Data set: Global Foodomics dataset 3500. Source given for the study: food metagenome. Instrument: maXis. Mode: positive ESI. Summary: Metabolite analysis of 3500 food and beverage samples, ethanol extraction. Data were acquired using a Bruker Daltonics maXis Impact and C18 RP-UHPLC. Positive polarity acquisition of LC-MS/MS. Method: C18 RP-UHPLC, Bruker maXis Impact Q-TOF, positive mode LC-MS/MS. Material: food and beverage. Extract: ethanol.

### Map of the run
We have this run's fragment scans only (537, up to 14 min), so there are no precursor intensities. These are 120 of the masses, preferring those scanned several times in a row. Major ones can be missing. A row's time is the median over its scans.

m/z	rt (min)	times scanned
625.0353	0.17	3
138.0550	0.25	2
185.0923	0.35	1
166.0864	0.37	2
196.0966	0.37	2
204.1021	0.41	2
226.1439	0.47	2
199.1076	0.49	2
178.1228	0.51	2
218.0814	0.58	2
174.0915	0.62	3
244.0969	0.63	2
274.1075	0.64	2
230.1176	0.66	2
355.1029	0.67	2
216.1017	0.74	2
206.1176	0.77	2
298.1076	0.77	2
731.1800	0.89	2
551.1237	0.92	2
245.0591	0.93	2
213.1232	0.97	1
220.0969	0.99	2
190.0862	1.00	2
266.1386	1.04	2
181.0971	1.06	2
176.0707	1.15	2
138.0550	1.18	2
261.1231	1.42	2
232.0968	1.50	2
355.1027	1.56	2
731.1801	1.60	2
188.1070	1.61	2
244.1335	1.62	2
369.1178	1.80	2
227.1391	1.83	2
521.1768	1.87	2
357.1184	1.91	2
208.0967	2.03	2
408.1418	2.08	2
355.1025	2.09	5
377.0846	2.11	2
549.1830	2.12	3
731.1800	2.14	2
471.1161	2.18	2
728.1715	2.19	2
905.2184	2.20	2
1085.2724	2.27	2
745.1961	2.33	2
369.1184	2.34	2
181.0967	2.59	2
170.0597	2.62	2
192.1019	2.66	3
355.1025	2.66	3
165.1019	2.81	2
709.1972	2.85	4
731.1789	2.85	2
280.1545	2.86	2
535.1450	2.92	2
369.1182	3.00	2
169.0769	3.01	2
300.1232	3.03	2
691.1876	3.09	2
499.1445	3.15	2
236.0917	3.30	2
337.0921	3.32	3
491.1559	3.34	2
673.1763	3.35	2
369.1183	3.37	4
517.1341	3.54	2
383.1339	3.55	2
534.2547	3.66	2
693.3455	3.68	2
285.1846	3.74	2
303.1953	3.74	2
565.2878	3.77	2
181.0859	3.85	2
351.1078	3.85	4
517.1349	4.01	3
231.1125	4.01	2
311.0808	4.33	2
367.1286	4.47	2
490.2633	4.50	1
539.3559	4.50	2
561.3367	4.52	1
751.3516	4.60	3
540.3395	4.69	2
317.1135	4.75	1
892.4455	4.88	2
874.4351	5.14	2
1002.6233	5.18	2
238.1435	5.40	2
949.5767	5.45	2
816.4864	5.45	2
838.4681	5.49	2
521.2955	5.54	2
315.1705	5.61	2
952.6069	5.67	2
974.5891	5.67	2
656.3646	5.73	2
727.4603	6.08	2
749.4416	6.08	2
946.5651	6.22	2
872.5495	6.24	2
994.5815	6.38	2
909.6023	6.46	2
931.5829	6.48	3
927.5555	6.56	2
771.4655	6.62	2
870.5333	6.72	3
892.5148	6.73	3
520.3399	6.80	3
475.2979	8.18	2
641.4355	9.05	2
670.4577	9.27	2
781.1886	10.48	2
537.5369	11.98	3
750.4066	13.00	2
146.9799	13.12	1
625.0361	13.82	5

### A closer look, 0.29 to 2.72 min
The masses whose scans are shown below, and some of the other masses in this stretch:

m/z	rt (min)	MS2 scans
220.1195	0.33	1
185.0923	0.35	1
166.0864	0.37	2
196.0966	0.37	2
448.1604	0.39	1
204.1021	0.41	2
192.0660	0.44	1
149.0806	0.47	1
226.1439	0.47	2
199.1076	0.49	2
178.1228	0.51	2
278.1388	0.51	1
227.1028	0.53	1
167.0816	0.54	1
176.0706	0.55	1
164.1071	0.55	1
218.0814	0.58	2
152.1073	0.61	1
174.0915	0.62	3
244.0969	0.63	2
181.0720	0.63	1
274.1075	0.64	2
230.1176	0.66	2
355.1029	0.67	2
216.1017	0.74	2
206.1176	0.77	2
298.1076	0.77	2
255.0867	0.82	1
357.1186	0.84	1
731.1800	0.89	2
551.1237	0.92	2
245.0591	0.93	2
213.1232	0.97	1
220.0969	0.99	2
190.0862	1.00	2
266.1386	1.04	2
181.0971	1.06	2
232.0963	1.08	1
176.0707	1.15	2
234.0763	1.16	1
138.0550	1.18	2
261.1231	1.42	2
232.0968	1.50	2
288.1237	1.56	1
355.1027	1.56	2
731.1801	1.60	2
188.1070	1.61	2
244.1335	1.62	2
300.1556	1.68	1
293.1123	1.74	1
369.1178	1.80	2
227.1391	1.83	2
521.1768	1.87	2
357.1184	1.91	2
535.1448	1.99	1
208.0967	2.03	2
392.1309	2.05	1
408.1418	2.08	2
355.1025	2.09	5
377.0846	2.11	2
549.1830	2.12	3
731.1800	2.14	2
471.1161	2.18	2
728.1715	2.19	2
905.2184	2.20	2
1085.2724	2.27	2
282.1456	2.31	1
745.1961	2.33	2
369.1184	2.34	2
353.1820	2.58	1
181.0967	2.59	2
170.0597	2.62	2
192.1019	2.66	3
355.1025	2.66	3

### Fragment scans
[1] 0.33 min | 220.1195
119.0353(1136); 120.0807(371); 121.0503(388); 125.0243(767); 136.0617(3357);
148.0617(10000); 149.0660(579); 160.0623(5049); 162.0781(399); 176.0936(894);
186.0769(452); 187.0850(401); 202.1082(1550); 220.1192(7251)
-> Tentatively Zeatin, CC(=CCNc1nc[nH]c2ncnc1-2)CO (C10H13N5O, [M+H]+). Class: Imidazopyrimidines.
Peaks: 119.0353 C5H3N4+ loss of C5H11NO; 136.0617 C5H6N5+ loss of C5H8O; 148.0617 C6H6N5+ loss of C4H8O; 160.0623 C7H6N5+ loss of C3H8O; 176.0936 C8H10N5+ loss of C2H4O; 186.0769 C9H8N5+; 202.1082 C10H12N5+ loss of H2O; 220.1192 precursor
Structure candidates for C10H13N5O [M+H]+, most likely first: Zeatin, CC(=CCNc1nc[nH]c2ncnc1-2)CO, p=0.52; CC1(C)OC1CNc1ncnc2nc[nH]c12 (in silico), p=0.07; 3-ethyl-1-(7H-purin-6-yl)azetidin-3-ol, CCC1(O)CN(c2ncnc3nc[nH]c23)C1, p=0.04; something else, p=0.37

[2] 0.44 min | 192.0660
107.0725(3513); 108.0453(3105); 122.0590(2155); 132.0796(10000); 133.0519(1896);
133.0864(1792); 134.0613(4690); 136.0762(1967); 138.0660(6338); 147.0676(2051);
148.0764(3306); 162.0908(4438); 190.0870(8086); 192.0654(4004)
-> Best ion formula, uncertain: C10H10NO3+. This spectrum alone may not be enough to confirm it.

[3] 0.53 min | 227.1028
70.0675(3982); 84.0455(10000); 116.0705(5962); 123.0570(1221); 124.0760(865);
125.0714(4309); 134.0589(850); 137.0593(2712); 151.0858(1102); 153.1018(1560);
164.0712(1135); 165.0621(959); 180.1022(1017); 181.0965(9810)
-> Likely formula C10H14N2O4 ([M+H]+, ion C10H15N2O4+). Class: Carboxylic acids and derivatives.
Peaks: 116.0705 C5H10NO2+ loss of C5H5NO2; 124.0760 C7H10NO+ loss of C3H5NO3; 125.0714 C6H9N2O+ loss of C4H6O3; 137.0593 C8H9O2+ loss of C2H6N2O2; 151.0858 C8H11N2O+ loss of C2H4O3; 153.1018 C8H13N2O+ loss of C2H2O3; 164.0712 C9H10NO2+ loss of CH5NO2; 181.0965 C9H13N2O2+ loss of CH2O2

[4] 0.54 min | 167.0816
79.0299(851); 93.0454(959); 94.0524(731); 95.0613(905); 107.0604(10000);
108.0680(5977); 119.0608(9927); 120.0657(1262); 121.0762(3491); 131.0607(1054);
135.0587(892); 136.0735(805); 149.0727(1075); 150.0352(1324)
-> Likely formula C8H10N2O2 ([M+H]+, ion C8H11N2O2+).
Peaks: 79.0299 C4H3N2+ loss of C4H8O2; 93.0454 C5H5N2+ loss of C3H6O2; 95.0613 C5H7N2+ loss of C3H4O2; 107.0604 C6H7N2+ loss of C2H4O2; 108.0680 C6H8N2+•; 119.0608 C7H7N2+ loss of CH4O2; 121.0762 C7H9N2+ loss of CH2O2; 131.0607 C8H7N2+ loss of 2 H2O
Structure candidates for C8H10N2O2 [M+H]+, most likely first: [(7S)-7,8-dihydro-5H-pyrano[3,4-b]pyrazin-7-yl]methanol, OCC1Cc2nccnc2CO1, p=0.25; 5,7,8,9-tetrahydrooxepino[3,4-b]pyrazin-8-ol, OC1COCc2nccnc2C1, p=0.21; something else, p=0.54

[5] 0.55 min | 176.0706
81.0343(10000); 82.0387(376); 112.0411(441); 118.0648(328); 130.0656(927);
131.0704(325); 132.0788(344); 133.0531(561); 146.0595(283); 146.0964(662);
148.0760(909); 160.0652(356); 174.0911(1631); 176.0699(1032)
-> Best ion formula, uncertain: C10H10NO2+.
Peaks: 81.0343 C5H5O+ loss of C5H5NO; 130.0656 C9H8N+ loss of CH2O2; 148.0760 C9H10NO+ loss of CO; 176.0699 precursor

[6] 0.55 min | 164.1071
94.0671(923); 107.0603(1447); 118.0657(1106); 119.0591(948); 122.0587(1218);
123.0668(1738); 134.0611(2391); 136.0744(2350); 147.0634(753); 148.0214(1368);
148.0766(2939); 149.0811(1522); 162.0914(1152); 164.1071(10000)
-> Ion formula C10H14NO+; adduct and structure open. A better scan would help confirm this.

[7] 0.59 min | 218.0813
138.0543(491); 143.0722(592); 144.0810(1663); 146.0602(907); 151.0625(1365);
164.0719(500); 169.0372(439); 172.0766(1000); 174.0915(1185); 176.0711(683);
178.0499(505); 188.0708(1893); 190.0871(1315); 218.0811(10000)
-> Likely formula C12H11NO3 ([M+H]+, ion C12H12NO3+).
Peaks: 138.0543 C7H8NO2+ loss of C5H4O; 143.0722 C10H9N+•; 144.0810 C10H10N+ loss of C2H2O3; 146.0602 C9H8NO+ loss of C3H4O2; 151.0625 C8H9NO2+•; 172.0766 C11H10NO+ loss of CH2O2; 174.0915 C11H12NO+ loss of CO2; 176.0711 C10H10NO2+ loss of C2H2O; 178.0499 C9H8NO3+ loss of C3H4; 188.0708 C11H10NO2+ loss of CH2O; 190.0871 C11H12NO2+ loss of CO; 218.0811 precursor

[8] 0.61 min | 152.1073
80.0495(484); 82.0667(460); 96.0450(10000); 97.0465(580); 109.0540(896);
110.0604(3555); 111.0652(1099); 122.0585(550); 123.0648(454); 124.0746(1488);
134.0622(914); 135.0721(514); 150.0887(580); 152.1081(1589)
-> Best ion formula, uncertain: C9H14NO+. This spectrum alone may not be enough to confirm it.
Peaks: 80.0495 C5H6N+ loss of C4H8O; 96.0450 C5H6NO+ loss of C4H8; 110.0604 C6H8NO+ loss of C3H6; 152.1081 precursor

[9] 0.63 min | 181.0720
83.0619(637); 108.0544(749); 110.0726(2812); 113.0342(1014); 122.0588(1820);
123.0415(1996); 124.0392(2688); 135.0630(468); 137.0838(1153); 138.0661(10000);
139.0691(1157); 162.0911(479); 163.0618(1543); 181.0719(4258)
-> Likely Theobromine, Cn1cnc2c1c(=O)[nH]c(=O)n2C (C7H8N4O2, [M+H]+). Class: Imidazopyrimidines.
Peaks: 113.0342 C4H5N2O2+ loss of C3H4N2; 122.0588 C5H6N4+•; 124.0392 C6H6NO2+ loss of CH3N3; 138.0661 C6H8N3O+ loss of HNCO; 163.0618 C7H7N4O+ loss of H2O; 181.0719 precursor
Structure candidates for C7H8N4O2 [M+H]+, most likely first: Theobromine, Cn1cnc2c1c(=O)[nH]c(=O)n2C, p=0.87; something else, p=0.13

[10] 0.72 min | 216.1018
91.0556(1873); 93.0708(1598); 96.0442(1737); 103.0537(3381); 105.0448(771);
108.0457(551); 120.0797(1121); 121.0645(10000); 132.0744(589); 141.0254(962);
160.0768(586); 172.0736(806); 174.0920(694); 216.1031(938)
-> Best ion formula, uncertain: C13H14NO2+. A better scan would help confirm this.
Peaks: 93.0708 C7H9+ loss of C6H5NO2; 96.0442 C5H6NO+ loss of C8H8O; 103.0537 C8H7+ loss of C5H7NO2; 121.0645 C8H9O+ loss of C5H5NO; 174.0920 C11H12NO+ loss of C2H2O; 216.1031 precursor

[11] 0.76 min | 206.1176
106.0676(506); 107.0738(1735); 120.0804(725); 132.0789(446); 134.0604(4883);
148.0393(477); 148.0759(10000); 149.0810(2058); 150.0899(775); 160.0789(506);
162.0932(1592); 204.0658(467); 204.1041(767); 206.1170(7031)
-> Likely formula C12H15NO2 ([M+H]+, ion C12H16NO2+). A better scan would help confirm this.
Peaks: 107.0738 C7H9N+•; 120.0804 C8H10N+ loss of C4H6O2; 134.0604 C8H8NO+ loss of C4H8O; 148.0393 C8H6NO2+ loss of C4H10; 148.0759 C9H10NO+ loss of C3H6O; 206.1170 precursor

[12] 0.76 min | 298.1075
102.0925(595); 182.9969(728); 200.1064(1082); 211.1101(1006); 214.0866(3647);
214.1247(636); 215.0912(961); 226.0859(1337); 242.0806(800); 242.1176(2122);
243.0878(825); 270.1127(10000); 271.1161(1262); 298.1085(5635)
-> Likely metal adduct ion.

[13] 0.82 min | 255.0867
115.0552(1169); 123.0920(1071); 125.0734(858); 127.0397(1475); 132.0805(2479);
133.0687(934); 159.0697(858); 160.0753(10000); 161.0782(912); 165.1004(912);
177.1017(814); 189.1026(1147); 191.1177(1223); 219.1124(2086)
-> Small ions: 160.0753 C10H10NO+, 132.0805 C9H10N+, 123.0920 C7H11N2+.

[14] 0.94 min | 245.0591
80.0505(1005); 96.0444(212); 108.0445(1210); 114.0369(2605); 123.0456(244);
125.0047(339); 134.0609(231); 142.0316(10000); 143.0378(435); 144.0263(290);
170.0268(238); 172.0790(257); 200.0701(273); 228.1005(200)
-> Candidate ion formulas, none certain: C9H13N2O4S+ 0.45. Small ions: 108.0445 C6H6NO+.

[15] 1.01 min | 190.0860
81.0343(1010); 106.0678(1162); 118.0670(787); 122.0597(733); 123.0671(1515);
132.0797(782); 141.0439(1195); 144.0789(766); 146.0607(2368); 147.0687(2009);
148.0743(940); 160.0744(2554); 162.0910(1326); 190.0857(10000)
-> Ion formula C11H12NO2+; adduct and structure open. A better scan would help confirm this.

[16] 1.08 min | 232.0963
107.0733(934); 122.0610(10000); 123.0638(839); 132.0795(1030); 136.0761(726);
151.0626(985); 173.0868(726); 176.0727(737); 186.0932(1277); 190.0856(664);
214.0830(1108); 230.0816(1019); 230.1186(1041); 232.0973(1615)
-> Best ion formula, uncertain: C13H14NO3+. This spectrum alone may not be enough to confirm it.
Peaks: 122.0610 C7H8NO+ loss of C6H6O2; 136.0761 C8H10NO+ loss of C5H4O2; 190.0856 C11H12NO2+ loss of C2H2O; 232.0973 precursor

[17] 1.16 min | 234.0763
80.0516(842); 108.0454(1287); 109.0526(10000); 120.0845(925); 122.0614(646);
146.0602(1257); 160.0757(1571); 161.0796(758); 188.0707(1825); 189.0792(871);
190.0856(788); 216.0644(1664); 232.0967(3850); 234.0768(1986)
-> Best ion formula, uncertain: C12H12NO4+.
Peaks: 109.0526 C6H7NO+•; 146.0602 C9H8NO+ loss of C3H4O3; 160.0757 C10H10NO+ loss of C2H2O3; 188.0707 C11H10NO2+ loss of CH2O2; 190.0856 C11H12NO2+ loss of CO2; 234.0768 precursor

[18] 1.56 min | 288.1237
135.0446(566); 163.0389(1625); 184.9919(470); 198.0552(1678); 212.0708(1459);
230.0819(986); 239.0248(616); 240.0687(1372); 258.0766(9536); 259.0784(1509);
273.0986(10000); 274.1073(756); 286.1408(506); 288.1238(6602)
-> Likely formula C16H17NO4 ([M+H]+, ion C16H18NO4+).
Peaks: 135.0446 C8H7O2+ loss of C8H11NO2; 163.0389 C9H7O3+ loss of C7H11NO; 198.0552 C12H8NO2+ loss of C4H10O2; 212.0708 C13H10NO2+ loss of C3H8O2; 230.0819 C13H12NO3+ loss of C3H6O; 258.0766 C14H12NO4+ loss of C2H6; 274.1073 C15H16NO4+ loss of CH2; 288.1238 precursor
Structure candidates for C16H17NO4 [M+H]+, most likely first: 1,2,7,8-tetramethoxy-9H-carbazole, COc1ccc2c([nH]c3c(OC)c(OC)ccc32)c1OC, p=0.09; 1,5,6,7-tetramethoxy-9H-carbazole, COc1cc2[nH]c3c(OC)cccc3c2c(OC)c1OC, p=0.07; 1,2,3,4-tetramethoxy-9H-carbazole, COc1c(OC)c(OC)c2c([nH]c3ccccc32)c1OC, p=0.07; 1,2,3,8-tetramethoxy-9H-carbazole, COc1cc2c([nH]c3c(OC)cccc32)c(OC)c1OC, p=0.05; 1,2,4,8-tetramethoxy-9H-carbazole, COc1cc(OC)c2c([nH]c3c(OC)cccc32)c1OC, p=0.05; something else, p=0.67

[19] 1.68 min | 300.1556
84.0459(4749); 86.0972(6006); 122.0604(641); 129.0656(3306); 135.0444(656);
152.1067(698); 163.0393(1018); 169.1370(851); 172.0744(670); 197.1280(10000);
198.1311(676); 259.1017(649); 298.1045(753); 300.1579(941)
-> Best ion formula, uncertain: C13H22N3O5+.
Peaks: 86.0972 C5H12N+; 122.0604 C7H8NO+ loss of C6H14N2O4; 129.0656 C5H9N2O2+ loss of C8H13NO3; 135.0444 C8H7O2+ loss of C5H15N3O3; 152.1067 C9H14NO+ loss of C4H8N2O4; 163.0393 C9H7O3+; 197.1280 C10H17N2O2+ loss of C3H5NO3; 300.1579 precursor

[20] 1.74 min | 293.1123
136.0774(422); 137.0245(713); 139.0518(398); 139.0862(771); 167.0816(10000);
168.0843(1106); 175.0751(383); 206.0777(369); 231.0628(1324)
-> Candidate ion formulas, none certain: C14H17N2O5+ 0.10. Small ions: 167.0816 C8H11N2O2+, 139.0862 C7H11N2O+.

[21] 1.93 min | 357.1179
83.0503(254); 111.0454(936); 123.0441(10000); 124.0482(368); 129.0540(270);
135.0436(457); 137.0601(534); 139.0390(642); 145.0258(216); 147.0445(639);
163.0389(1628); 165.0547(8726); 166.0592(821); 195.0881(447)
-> [M+H]+ of C16H20O9; a weak lead is O=C(CCc1ccc(O)c(O)c1)OC1CC(O)(C(=O)O)CC(O)C1O or something close to it. Class: Organooxygen compounds.
Peaks: 123.0441 C7H7O2+; 135.0436 C8H7O2+; 137.0601 C8H9O2+; 139.0390 C7H7O3+; 147.0445 C9H7O2+; 163.0389 C9H7O3+ loss of C7H14O6; 165.0547 C9H9O3+ loss of C7H12O6
Structure candidates for C16H20O9 [M+H]+, most likely first: O=C(CCc1ccc(O)c(O)c1)OC1CC(O)(C(=O)O)CC(O)C1O, p=0.36; O=C(CCc1ccc(O)c(O)c1)OC1C(O)CC(O)(C(=O)O)CC1O (in silico), p=0.03; something else, p=0.61

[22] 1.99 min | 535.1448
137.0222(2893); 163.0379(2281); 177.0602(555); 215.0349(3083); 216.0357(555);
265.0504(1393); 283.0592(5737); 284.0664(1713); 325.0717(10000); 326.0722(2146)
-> Best ion formula, uncertain: C25H27O13+.
Peaks: 215.0349 C12H7O4+; 265.0504 C16H9O4+; 283.0592 C16H11O5+; 325.0717 C18H13O6+

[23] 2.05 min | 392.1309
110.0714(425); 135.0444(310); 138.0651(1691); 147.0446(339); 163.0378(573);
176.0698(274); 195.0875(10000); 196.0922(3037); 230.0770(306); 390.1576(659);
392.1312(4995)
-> Likely formula C17H23NO8 ([M+Na]+, ion C17H23NNaO8+). This ion alone may not settle the call.

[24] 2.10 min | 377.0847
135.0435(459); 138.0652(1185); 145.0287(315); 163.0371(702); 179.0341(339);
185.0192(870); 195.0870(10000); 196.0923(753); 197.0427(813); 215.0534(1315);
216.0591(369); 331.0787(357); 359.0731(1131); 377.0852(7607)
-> Ion formula C16H18NaO9+; adduct and structure open.

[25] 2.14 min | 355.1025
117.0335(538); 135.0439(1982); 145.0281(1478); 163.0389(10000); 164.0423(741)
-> Putatively Chlorogenic Acid (C16H18O9, [M+H]+): C(=O)(O)C1(O)CC(O)C(O)C(OC(=O)C=Cc2ccc(O)c(O)c2)C1 The spectrum does not separate it from Cryptochlorogenic acid (O=C(C=Cc1ccc(O)c(O)c1)OC1C(O)CC(O)(C(=O)O)CC1O). Compound class: Organic oxygen compounds / Organooxygen compounds.
Peaks: 117.0335 C8H5O+; 135.0439 C8H7O2+; 145.0281 C9H5O2+; 163.0389 C9H7O3+ loss of C7H12O6

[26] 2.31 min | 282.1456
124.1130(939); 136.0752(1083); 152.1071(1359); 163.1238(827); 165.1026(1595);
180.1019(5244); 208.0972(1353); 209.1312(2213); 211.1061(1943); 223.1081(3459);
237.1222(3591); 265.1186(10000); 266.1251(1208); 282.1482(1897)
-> Best ion formula, uncertain: C13H20N3O4+.
Peaks: 124.1130 C8H14N+ loss of C5H6N2O4; 136.0752 C8H10NO+ loss of C5H10N2O3; 152.1071 C9H14NO+ loss of C4H6N2O3; 163.1238 C10H15N2+ loss of C3H5NO4; 165.1026 C9H13N2O+ loss of C4H7NO3; 180.1019 C10H14NO2+ loss of C3H6N2O2; 208.0972 C11H14NO3+ loss of C2H6N2O; 223.1081 C11H15N2O3+ loss of C2H5NO; 265.1186 C13H17N2O4+ loss of NH3; 282.1482 precursor

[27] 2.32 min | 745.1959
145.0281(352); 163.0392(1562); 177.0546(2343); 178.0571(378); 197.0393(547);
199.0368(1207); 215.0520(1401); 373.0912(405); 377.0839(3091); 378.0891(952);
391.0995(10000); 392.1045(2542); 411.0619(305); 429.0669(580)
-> Likely formula C33H38O18 ([M+Na]+, ion C33H38NaO18+). Class: Organooxygen compounds.
Peaks: 163.0392 C9H7O3+; 177.0546 C10H9O3+; 199.0368 C10H8NaO3+; 215.0520 C7H12NaO6+; 373.0912 C19H17O8+; 377.0839 C16H18NaO9+; 391.0995 C17H20NaO9+; 429.0669 C17H17O13+

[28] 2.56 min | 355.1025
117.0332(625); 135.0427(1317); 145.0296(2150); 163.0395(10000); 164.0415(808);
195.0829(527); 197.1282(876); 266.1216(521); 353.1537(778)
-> Likely formula C16H18O9 ([M+H]+, ion C16H19O9+). A better scan would help confirm this.
Peaks: 117.0332 C8H5O+; 163.0395 C9H7O3+ loss of C7H12O6

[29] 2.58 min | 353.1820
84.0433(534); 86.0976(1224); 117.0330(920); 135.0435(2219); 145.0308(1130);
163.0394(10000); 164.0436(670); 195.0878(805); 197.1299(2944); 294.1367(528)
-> Best ion formula, uncertain: C16H25N4O5+. This ion alone may not settle the call.
Peaks: 117.0330 C8H5O+; 135.0435 C8H7O2+; 163.0394 C9H7O3+ loss of C7H18N4O2; 195.0878 C8H11N4O2+ loss of C8H14O3

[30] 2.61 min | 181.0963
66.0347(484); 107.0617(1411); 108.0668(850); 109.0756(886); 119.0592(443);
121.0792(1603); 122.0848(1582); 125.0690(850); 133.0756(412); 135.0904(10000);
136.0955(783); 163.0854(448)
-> Precursor loses CH2O2 to 135.0904. Small ions: 109.0756 C6H9N2+.

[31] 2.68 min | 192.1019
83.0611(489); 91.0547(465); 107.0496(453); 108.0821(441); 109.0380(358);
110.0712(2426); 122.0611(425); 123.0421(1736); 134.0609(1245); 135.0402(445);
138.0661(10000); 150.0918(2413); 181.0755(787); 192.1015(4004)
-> Ion formula C11H14NO2+; adduct and structure open. A better scan would help confirm this.

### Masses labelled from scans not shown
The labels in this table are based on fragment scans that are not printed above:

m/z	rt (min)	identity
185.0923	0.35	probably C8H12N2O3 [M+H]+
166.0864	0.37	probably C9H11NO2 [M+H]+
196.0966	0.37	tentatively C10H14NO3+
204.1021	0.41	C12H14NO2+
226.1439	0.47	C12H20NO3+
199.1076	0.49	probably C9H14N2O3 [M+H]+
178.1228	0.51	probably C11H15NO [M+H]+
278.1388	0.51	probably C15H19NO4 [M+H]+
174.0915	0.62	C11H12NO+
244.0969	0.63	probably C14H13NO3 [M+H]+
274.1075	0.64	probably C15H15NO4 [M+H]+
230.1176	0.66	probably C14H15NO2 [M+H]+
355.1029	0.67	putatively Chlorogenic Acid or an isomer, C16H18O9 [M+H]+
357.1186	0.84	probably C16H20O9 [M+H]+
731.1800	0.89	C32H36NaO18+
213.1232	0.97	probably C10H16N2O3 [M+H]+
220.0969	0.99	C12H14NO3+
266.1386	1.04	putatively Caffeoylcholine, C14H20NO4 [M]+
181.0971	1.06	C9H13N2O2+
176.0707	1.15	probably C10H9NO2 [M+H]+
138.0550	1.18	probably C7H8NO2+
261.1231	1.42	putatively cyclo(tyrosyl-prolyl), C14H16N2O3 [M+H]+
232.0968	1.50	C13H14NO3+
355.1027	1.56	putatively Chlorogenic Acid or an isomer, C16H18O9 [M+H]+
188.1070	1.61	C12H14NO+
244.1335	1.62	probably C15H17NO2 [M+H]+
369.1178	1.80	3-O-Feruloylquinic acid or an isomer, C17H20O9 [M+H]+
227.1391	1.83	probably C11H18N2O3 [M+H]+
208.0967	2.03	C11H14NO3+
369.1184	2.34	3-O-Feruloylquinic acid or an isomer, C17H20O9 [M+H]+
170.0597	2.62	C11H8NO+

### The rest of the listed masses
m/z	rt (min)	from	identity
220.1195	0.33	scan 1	tentatively Zeatin, C10H13N5O [M+H]+
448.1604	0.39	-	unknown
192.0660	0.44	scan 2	tentatively C10H10NO3+
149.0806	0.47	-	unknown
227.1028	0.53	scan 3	probably C10H14N2O4 [M+H]+
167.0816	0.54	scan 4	probably C8H10N2O2 [M+H]+
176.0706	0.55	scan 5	tentatively C10H10NO2+
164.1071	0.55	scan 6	probably C10H14NO+
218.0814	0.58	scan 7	probably C12H11NO3 [M+H]+
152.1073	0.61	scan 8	tentatively C9H14NO+
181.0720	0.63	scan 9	likely Theobromine, C7H8N4O2 [M+H]+
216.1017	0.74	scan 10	tentatively C13H14NO2+
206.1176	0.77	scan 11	probably C12H15NO2 [M+H]+
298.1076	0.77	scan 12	probably a metal adduct ion
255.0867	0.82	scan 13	unknown
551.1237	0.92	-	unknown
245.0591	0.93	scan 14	unknown
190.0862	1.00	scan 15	probably C11H12NO2+
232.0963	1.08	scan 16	tentatively C13H14NO3+
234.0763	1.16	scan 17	tentatively C12H12NO4+
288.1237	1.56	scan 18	probably C16H17NO4 [M+H]+
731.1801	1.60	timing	probably [2M+Na]+ of the molecule that gives 355.1027 (putatively Chlorogenic Acid or an isomer)
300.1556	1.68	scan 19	tentatively C13H22N3O5+
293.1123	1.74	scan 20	unknown
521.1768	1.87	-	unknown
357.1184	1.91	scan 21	tentatively O=C(CCc1ccc(O)c(O)c1)OC1CC(O)(C(=O)O)CC(O)C1O or an isomer, C16H20O9 [M+H]+
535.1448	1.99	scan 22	tentatively C25H27O13+
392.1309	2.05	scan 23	probably C17H23NO8 [M+Na]+
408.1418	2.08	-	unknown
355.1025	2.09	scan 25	putatively Chlorogenic Acid or an isomer, C16H18O9 [M+H]+
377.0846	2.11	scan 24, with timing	probably [M+Na]+ of the molecule that gives 355.1025 (putatively Chlorogenic Acid or an isomer)
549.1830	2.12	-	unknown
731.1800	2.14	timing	probably [2M+Na]+ of the molecule that gives 355.1025 (putatively Chlorogenic Acid or an isomer)
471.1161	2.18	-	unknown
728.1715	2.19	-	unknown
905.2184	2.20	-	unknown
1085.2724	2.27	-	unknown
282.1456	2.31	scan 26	tentatively C13H20N3O4+
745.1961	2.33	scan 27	probably C33H38O18 [M+Na]+
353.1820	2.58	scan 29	tentatively C16H25N4O5+
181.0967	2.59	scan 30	unknown
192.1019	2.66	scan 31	probably C11H14NO2+
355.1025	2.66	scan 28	probably C16H18O9 [M+H]+

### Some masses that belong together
- At 1.56 min, 2 masses probably come from one molecule, putatively Chlorogenic Acid or an isomer (C16H18O9): 355.1027 [M+H]+ and 731.1801 [2M+Na]+.
- At 2.09 min, 3 masses probably come from one molecule, putatively Chlorogenic Acid or an isomer (C16H18O9): 355.1025 [M+H]+, 377.0846 [M+Na]+ and 731.1800 [2M+Na]+.